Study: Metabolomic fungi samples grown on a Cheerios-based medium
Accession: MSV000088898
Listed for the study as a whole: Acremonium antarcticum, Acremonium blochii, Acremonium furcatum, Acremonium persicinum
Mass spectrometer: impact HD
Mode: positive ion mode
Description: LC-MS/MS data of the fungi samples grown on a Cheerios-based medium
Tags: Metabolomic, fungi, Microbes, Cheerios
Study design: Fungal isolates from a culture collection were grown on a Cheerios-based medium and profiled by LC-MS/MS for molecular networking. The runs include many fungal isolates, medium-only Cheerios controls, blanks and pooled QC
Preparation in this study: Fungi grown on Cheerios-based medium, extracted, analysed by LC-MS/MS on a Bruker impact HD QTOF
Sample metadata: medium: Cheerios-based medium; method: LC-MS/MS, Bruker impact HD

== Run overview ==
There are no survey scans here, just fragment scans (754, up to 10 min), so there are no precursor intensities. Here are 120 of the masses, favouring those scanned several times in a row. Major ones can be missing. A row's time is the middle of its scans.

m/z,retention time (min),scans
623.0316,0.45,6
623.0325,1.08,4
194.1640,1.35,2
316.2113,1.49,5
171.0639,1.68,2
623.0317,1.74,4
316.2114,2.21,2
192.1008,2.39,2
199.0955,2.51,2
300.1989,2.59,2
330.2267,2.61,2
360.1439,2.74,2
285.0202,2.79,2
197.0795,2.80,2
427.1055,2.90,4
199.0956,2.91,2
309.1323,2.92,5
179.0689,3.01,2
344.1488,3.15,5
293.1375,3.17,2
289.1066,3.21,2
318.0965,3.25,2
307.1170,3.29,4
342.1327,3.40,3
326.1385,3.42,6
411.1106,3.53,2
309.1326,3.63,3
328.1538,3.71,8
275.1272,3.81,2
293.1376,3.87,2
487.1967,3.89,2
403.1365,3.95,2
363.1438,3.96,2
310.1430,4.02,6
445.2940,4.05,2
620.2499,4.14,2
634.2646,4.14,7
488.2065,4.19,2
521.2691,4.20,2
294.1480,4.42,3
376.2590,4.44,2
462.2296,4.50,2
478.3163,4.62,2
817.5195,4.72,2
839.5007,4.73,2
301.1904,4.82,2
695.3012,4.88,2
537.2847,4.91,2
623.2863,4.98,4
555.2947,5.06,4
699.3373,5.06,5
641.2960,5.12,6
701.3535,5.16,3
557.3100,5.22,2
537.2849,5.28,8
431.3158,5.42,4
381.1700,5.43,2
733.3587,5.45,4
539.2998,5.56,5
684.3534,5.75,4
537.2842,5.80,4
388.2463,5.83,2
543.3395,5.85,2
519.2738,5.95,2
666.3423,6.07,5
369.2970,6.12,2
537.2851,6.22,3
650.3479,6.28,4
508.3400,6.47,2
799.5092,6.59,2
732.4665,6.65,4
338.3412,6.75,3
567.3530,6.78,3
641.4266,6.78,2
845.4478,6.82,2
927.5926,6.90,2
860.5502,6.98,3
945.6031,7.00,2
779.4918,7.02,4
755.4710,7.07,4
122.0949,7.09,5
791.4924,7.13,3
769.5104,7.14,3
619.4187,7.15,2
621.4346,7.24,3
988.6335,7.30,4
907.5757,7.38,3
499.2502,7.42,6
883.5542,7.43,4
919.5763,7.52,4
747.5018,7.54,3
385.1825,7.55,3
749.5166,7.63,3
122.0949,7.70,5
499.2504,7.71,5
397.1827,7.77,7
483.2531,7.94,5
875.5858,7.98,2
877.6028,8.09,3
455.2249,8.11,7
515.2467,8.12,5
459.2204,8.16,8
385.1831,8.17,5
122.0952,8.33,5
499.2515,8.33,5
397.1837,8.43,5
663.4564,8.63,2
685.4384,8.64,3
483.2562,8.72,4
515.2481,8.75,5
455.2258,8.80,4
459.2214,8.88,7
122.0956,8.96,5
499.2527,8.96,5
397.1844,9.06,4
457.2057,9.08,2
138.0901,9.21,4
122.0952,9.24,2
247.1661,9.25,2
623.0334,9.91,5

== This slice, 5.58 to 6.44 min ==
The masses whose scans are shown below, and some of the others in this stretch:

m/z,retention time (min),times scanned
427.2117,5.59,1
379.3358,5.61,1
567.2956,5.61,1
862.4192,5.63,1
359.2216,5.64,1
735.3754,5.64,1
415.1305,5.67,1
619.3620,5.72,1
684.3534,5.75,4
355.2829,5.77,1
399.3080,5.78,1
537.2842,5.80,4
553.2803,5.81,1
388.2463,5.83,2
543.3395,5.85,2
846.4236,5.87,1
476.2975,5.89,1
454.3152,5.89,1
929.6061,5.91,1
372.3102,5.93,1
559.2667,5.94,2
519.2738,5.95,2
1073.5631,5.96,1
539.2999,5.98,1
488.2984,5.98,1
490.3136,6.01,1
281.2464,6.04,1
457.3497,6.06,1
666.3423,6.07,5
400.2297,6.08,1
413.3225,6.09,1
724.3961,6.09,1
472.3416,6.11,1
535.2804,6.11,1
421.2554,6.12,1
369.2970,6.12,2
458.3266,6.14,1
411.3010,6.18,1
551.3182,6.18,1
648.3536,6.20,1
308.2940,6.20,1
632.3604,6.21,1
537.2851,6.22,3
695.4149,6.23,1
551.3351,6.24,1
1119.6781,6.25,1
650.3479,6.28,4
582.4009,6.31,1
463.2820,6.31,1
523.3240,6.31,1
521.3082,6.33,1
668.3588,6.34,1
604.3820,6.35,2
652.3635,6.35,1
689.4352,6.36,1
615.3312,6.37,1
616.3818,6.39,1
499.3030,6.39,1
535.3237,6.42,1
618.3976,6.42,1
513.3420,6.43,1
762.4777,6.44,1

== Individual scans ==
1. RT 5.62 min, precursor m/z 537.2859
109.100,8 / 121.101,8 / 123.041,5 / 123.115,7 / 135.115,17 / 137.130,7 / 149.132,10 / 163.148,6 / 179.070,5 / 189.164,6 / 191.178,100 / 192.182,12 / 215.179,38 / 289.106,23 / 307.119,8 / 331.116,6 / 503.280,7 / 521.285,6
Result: By mass alone: 163.148 C12H19+, 135.115 C10H15+, 109.100 C8H13+. No formula scored well. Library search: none.

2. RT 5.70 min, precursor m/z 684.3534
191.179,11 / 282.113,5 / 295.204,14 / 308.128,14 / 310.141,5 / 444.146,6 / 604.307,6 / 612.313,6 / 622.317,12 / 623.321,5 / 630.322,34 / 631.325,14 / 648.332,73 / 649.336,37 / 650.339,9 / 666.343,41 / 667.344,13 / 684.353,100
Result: Best formula C39H46FN5O5 as [M+H]+; not identified further.

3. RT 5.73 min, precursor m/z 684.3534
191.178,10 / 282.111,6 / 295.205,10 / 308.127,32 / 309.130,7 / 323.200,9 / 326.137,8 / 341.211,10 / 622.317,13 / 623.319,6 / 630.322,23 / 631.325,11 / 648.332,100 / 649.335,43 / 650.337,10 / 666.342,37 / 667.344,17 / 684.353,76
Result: C39H47FN5O5+ fits the precursor's mass; [M+H]+ of C39H46FN5O5. Structure not assigned.

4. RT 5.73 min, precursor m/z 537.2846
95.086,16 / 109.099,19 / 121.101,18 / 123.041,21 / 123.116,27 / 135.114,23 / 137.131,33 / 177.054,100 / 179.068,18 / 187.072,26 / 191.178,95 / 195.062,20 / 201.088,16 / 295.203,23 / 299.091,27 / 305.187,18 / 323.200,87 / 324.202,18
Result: By mass alone: 137.131 C10H17+, 123.116 C9H15+, 121.101 C9H13+. No formula scored well. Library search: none.

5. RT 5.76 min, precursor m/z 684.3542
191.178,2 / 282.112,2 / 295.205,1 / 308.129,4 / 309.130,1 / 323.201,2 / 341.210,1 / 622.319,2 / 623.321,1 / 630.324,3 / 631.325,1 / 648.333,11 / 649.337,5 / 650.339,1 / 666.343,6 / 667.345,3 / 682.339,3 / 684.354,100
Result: Formula candidates: C38H54NO8S+, score 0.12. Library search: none.

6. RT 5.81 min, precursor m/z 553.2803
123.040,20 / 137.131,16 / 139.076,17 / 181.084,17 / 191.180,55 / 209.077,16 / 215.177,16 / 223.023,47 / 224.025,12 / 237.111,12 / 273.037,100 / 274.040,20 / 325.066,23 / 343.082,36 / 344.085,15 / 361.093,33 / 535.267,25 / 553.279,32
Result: Losses from the precursor: H2O to 535.267. By mass alone: 137.131 C10H17+. No formula scored well. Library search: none.

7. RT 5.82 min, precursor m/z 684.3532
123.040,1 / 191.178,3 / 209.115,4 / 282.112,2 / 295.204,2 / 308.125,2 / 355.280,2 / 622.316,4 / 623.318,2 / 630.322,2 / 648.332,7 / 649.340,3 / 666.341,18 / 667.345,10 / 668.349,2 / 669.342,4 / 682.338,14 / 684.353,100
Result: Formula C39H46FN5O5 ([M+H]+), rings plus double bonds: 19. No structure assigned.

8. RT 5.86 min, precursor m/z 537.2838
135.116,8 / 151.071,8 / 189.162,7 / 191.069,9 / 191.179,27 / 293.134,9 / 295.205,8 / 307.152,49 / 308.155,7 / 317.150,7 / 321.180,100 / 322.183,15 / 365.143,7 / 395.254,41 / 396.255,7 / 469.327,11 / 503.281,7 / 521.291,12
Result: By mass alone: 135.116 C10H15+. No formula scored well. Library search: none.

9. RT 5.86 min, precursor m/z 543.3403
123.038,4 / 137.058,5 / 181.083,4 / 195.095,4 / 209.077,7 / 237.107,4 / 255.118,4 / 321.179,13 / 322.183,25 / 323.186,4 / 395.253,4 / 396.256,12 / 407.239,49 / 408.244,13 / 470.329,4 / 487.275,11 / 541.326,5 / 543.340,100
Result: Losses from the precursor: C4H8 to 487.275. No formula scored well. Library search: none.

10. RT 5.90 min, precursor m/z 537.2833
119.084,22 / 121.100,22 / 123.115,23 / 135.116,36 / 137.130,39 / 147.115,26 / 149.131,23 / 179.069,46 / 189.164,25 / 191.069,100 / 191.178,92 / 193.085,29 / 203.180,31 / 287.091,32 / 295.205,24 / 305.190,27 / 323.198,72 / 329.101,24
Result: By mass alone: 149.131 C11H17+, 147.115 C11H15+, 135.116 C10H15+, 121.100 C9H13+, 119.084 C9H11+. No formula scored well. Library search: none.

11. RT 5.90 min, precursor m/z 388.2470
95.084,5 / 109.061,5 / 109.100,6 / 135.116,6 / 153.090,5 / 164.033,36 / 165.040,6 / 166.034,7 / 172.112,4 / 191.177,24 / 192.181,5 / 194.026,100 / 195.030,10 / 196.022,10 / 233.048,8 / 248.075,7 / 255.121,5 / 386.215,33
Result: By mass alone: 135.116 C10H15+, 109.100 C8H13+. No formula scored well. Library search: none.

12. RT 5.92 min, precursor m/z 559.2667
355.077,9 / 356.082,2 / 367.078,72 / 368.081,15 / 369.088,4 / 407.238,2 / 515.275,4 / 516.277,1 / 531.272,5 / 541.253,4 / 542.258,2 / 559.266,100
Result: Precursor ion composition C25H33F2N10O3+; no structure assigned.

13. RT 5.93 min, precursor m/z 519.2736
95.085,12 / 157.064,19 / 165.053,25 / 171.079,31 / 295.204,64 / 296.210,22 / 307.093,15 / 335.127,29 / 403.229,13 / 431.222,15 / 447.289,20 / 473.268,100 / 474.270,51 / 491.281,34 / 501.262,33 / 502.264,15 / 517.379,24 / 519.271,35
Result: Losses from the precursor: H2O to 501.262. By mass alone: 95.085 C7H11+. Formula candidates: C30H36FN4O3+, score 0.12. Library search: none.

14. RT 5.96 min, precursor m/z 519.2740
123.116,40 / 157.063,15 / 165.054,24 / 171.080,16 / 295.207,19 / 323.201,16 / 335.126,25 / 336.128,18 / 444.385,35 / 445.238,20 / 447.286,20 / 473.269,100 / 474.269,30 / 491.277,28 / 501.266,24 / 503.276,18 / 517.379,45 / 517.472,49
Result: Losses from the precursor: CO to 491.277. By mass alone: 123.116 C9H15+. No formula scored well. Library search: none.

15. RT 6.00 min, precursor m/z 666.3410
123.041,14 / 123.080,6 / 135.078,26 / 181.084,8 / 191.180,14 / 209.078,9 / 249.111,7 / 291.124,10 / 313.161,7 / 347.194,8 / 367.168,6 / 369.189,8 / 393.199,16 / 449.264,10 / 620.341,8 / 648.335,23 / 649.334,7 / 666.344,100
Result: By mass alone: 123.080 C8H11O+. No formula scored well. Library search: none.

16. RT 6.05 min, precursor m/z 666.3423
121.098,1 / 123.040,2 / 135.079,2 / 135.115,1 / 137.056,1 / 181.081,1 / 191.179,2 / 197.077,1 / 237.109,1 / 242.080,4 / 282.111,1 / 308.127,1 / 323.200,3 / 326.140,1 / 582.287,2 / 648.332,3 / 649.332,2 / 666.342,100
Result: By mass alone: 135.115 C10H15+. No formula scored well. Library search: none.

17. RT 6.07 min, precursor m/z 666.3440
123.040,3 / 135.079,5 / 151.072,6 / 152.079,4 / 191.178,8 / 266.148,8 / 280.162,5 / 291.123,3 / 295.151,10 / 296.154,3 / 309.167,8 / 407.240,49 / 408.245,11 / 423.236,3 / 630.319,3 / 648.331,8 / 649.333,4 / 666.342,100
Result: Losses from the precursor: H2O to 648.331. Formula candidates: C29H52N3O14+, score 0.38. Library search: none.

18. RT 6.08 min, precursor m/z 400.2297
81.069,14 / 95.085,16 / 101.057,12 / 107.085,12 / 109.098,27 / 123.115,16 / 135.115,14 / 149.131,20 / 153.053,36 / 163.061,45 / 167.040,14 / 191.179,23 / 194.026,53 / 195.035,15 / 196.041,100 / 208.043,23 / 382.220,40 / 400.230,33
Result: By mass alone: 149.131 C11H17+, 107.085 C8H11+, 95.085 C7H11+, 81.069 C6H9+. No formula scored well. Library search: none.

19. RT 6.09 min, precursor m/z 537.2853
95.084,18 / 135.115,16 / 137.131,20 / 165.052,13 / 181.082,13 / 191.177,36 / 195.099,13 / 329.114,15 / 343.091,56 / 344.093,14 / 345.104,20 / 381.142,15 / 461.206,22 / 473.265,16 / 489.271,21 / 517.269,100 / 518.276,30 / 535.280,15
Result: Losses from the precursor: CH2O2 + H2O to 473.265. By mass alone: 137.131 C10H17+, 135.115 C10H15+, 95.084 C7H11+. No formula scored well. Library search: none.

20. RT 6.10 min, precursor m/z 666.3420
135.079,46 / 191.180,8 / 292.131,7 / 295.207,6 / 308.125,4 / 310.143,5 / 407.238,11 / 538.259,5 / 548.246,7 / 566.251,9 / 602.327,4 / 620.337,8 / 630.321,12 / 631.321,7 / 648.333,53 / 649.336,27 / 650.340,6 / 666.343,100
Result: No formula scored well. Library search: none.

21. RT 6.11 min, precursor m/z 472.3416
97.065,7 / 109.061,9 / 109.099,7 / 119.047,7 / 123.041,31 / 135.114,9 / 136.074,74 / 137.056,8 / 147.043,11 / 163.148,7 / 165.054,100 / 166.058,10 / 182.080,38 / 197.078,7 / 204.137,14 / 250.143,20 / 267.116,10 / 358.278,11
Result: Composition C29H46NO4+; not identified further. Estimated probability 0.99. Class: Carboxylic acids and derivatives.

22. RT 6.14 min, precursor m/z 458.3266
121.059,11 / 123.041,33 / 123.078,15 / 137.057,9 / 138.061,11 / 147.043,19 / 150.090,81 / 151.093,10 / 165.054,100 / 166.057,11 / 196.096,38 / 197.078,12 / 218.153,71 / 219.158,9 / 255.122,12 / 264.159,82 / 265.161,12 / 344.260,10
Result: C28H44NO4+; most likely C28H43NO4 as [M+H]+. No structure assigned. Estimated probability 0.79.

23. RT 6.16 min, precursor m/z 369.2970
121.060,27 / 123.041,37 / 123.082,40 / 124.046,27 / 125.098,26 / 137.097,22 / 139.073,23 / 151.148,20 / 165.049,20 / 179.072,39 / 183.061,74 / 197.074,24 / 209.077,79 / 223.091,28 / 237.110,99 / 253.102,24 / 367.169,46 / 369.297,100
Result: Best ion formula, uncertain: C22H41O4+. A better scan would help confirm this.

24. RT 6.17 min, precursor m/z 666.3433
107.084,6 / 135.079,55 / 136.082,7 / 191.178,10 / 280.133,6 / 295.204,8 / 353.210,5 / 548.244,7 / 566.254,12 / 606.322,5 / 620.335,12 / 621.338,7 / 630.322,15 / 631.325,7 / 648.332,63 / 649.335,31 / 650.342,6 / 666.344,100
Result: Losses from the precursor: CH2O2 to 620.335. By mass alone: 107.084 C8H11+. No formula scored well. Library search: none.

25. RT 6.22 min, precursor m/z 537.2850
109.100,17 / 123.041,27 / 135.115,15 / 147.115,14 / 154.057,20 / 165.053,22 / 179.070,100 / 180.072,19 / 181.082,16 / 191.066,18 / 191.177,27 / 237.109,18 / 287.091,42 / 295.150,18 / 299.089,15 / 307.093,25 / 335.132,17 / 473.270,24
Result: By mass alone: 147.115 C11H15+, 135.115 C10H15+, 109.100 C8H13+. No formula scored well. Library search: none.

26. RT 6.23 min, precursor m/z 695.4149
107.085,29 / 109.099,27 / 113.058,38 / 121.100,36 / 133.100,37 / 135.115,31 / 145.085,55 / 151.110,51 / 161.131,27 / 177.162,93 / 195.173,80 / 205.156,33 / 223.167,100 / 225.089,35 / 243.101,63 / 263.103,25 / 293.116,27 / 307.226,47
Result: Composition C41H59O9+; not identified further. Estimated probability 0.92.

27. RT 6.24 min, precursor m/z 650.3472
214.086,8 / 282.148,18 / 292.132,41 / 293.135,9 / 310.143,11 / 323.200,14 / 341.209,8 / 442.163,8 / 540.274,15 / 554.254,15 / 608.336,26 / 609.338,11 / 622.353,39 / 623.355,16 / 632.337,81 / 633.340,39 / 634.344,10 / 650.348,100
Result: Formula candidates: C29H52N3O13+, score 0.36. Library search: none.

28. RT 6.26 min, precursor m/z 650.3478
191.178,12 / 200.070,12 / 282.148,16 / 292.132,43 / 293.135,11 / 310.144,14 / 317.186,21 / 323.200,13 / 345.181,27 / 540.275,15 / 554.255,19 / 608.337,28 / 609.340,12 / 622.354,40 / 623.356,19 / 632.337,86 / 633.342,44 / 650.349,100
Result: No formula scored well. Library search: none.

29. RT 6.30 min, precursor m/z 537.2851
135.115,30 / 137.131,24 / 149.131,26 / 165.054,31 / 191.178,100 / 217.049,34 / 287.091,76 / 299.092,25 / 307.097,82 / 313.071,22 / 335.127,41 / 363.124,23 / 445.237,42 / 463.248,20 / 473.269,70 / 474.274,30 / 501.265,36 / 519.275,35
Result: By mass alone: 149.131 C11H17+, 137.131 C10H17+, 135.115 C10H15+. No formula scored well. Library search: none.

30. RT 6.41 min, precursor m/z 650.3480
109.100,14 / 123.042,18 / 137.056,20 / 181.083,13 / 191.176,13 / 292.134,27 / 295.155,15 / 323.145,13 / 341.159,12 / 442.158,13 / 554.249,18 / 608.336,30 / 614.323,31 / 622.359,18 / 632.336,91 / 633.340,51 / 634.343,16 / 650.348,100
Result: Losses from the precursor: H2O to 632.336, 2 H2O to 614.323, C2H2O to 608.336. By mass alone: 109.100 C8H13+. No formula scored well. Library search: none.

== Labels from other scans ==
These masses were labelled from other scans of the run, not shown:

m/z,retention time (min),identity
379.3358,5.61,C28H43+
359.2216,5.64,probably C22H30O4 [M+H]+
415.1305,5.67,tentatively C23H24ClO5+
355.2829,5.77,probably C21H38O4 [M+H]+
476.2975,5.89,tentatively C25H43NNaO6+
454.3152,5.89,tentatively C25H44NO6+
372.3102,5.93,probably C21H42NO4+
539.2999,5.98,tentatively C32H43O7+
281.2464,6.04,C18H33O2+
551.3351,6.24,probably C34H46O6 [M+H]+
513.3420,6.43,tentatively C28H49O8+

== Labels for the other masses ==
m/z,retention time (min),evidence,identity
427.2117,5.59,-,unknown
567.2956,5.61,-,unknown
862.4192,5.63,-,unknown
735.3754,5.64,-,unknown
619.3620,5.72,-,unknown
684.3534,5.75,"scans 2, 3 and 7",probably C39H46FN5O5 [M+H]+
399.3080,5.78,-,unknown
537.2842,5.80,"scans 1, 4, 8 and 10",unknown
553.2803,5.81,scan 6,unknown
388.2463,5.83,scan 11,unknown
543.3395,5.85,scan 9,unknown
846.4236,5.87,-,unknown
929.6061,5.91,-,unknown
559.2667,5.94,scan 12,C25H33F2N10O3+
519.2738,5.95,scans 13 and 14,unknown
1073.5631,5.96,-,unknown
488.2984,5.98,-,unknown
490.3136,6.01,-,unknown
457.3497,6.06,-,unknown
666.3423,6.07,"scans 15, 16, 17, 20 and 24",unknown
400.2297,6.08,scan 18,unknown
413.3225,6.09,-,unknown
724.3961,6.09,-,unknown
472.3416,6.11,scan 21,C29H46NO4+
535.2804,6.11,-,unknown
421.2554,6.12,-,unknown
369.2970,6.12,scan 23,tentatively C22H41O4+
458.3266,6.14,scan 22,probably C28H43NO4 [M+H]+
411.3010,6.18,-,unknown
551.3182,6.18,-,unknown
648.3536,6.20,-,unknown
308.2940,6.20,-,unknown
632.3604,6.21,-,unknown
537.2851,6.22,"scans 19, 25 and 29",unknown
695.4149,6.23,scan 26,C41H59O9+
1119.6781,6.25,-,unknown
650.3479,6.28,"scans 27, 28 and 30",unknown
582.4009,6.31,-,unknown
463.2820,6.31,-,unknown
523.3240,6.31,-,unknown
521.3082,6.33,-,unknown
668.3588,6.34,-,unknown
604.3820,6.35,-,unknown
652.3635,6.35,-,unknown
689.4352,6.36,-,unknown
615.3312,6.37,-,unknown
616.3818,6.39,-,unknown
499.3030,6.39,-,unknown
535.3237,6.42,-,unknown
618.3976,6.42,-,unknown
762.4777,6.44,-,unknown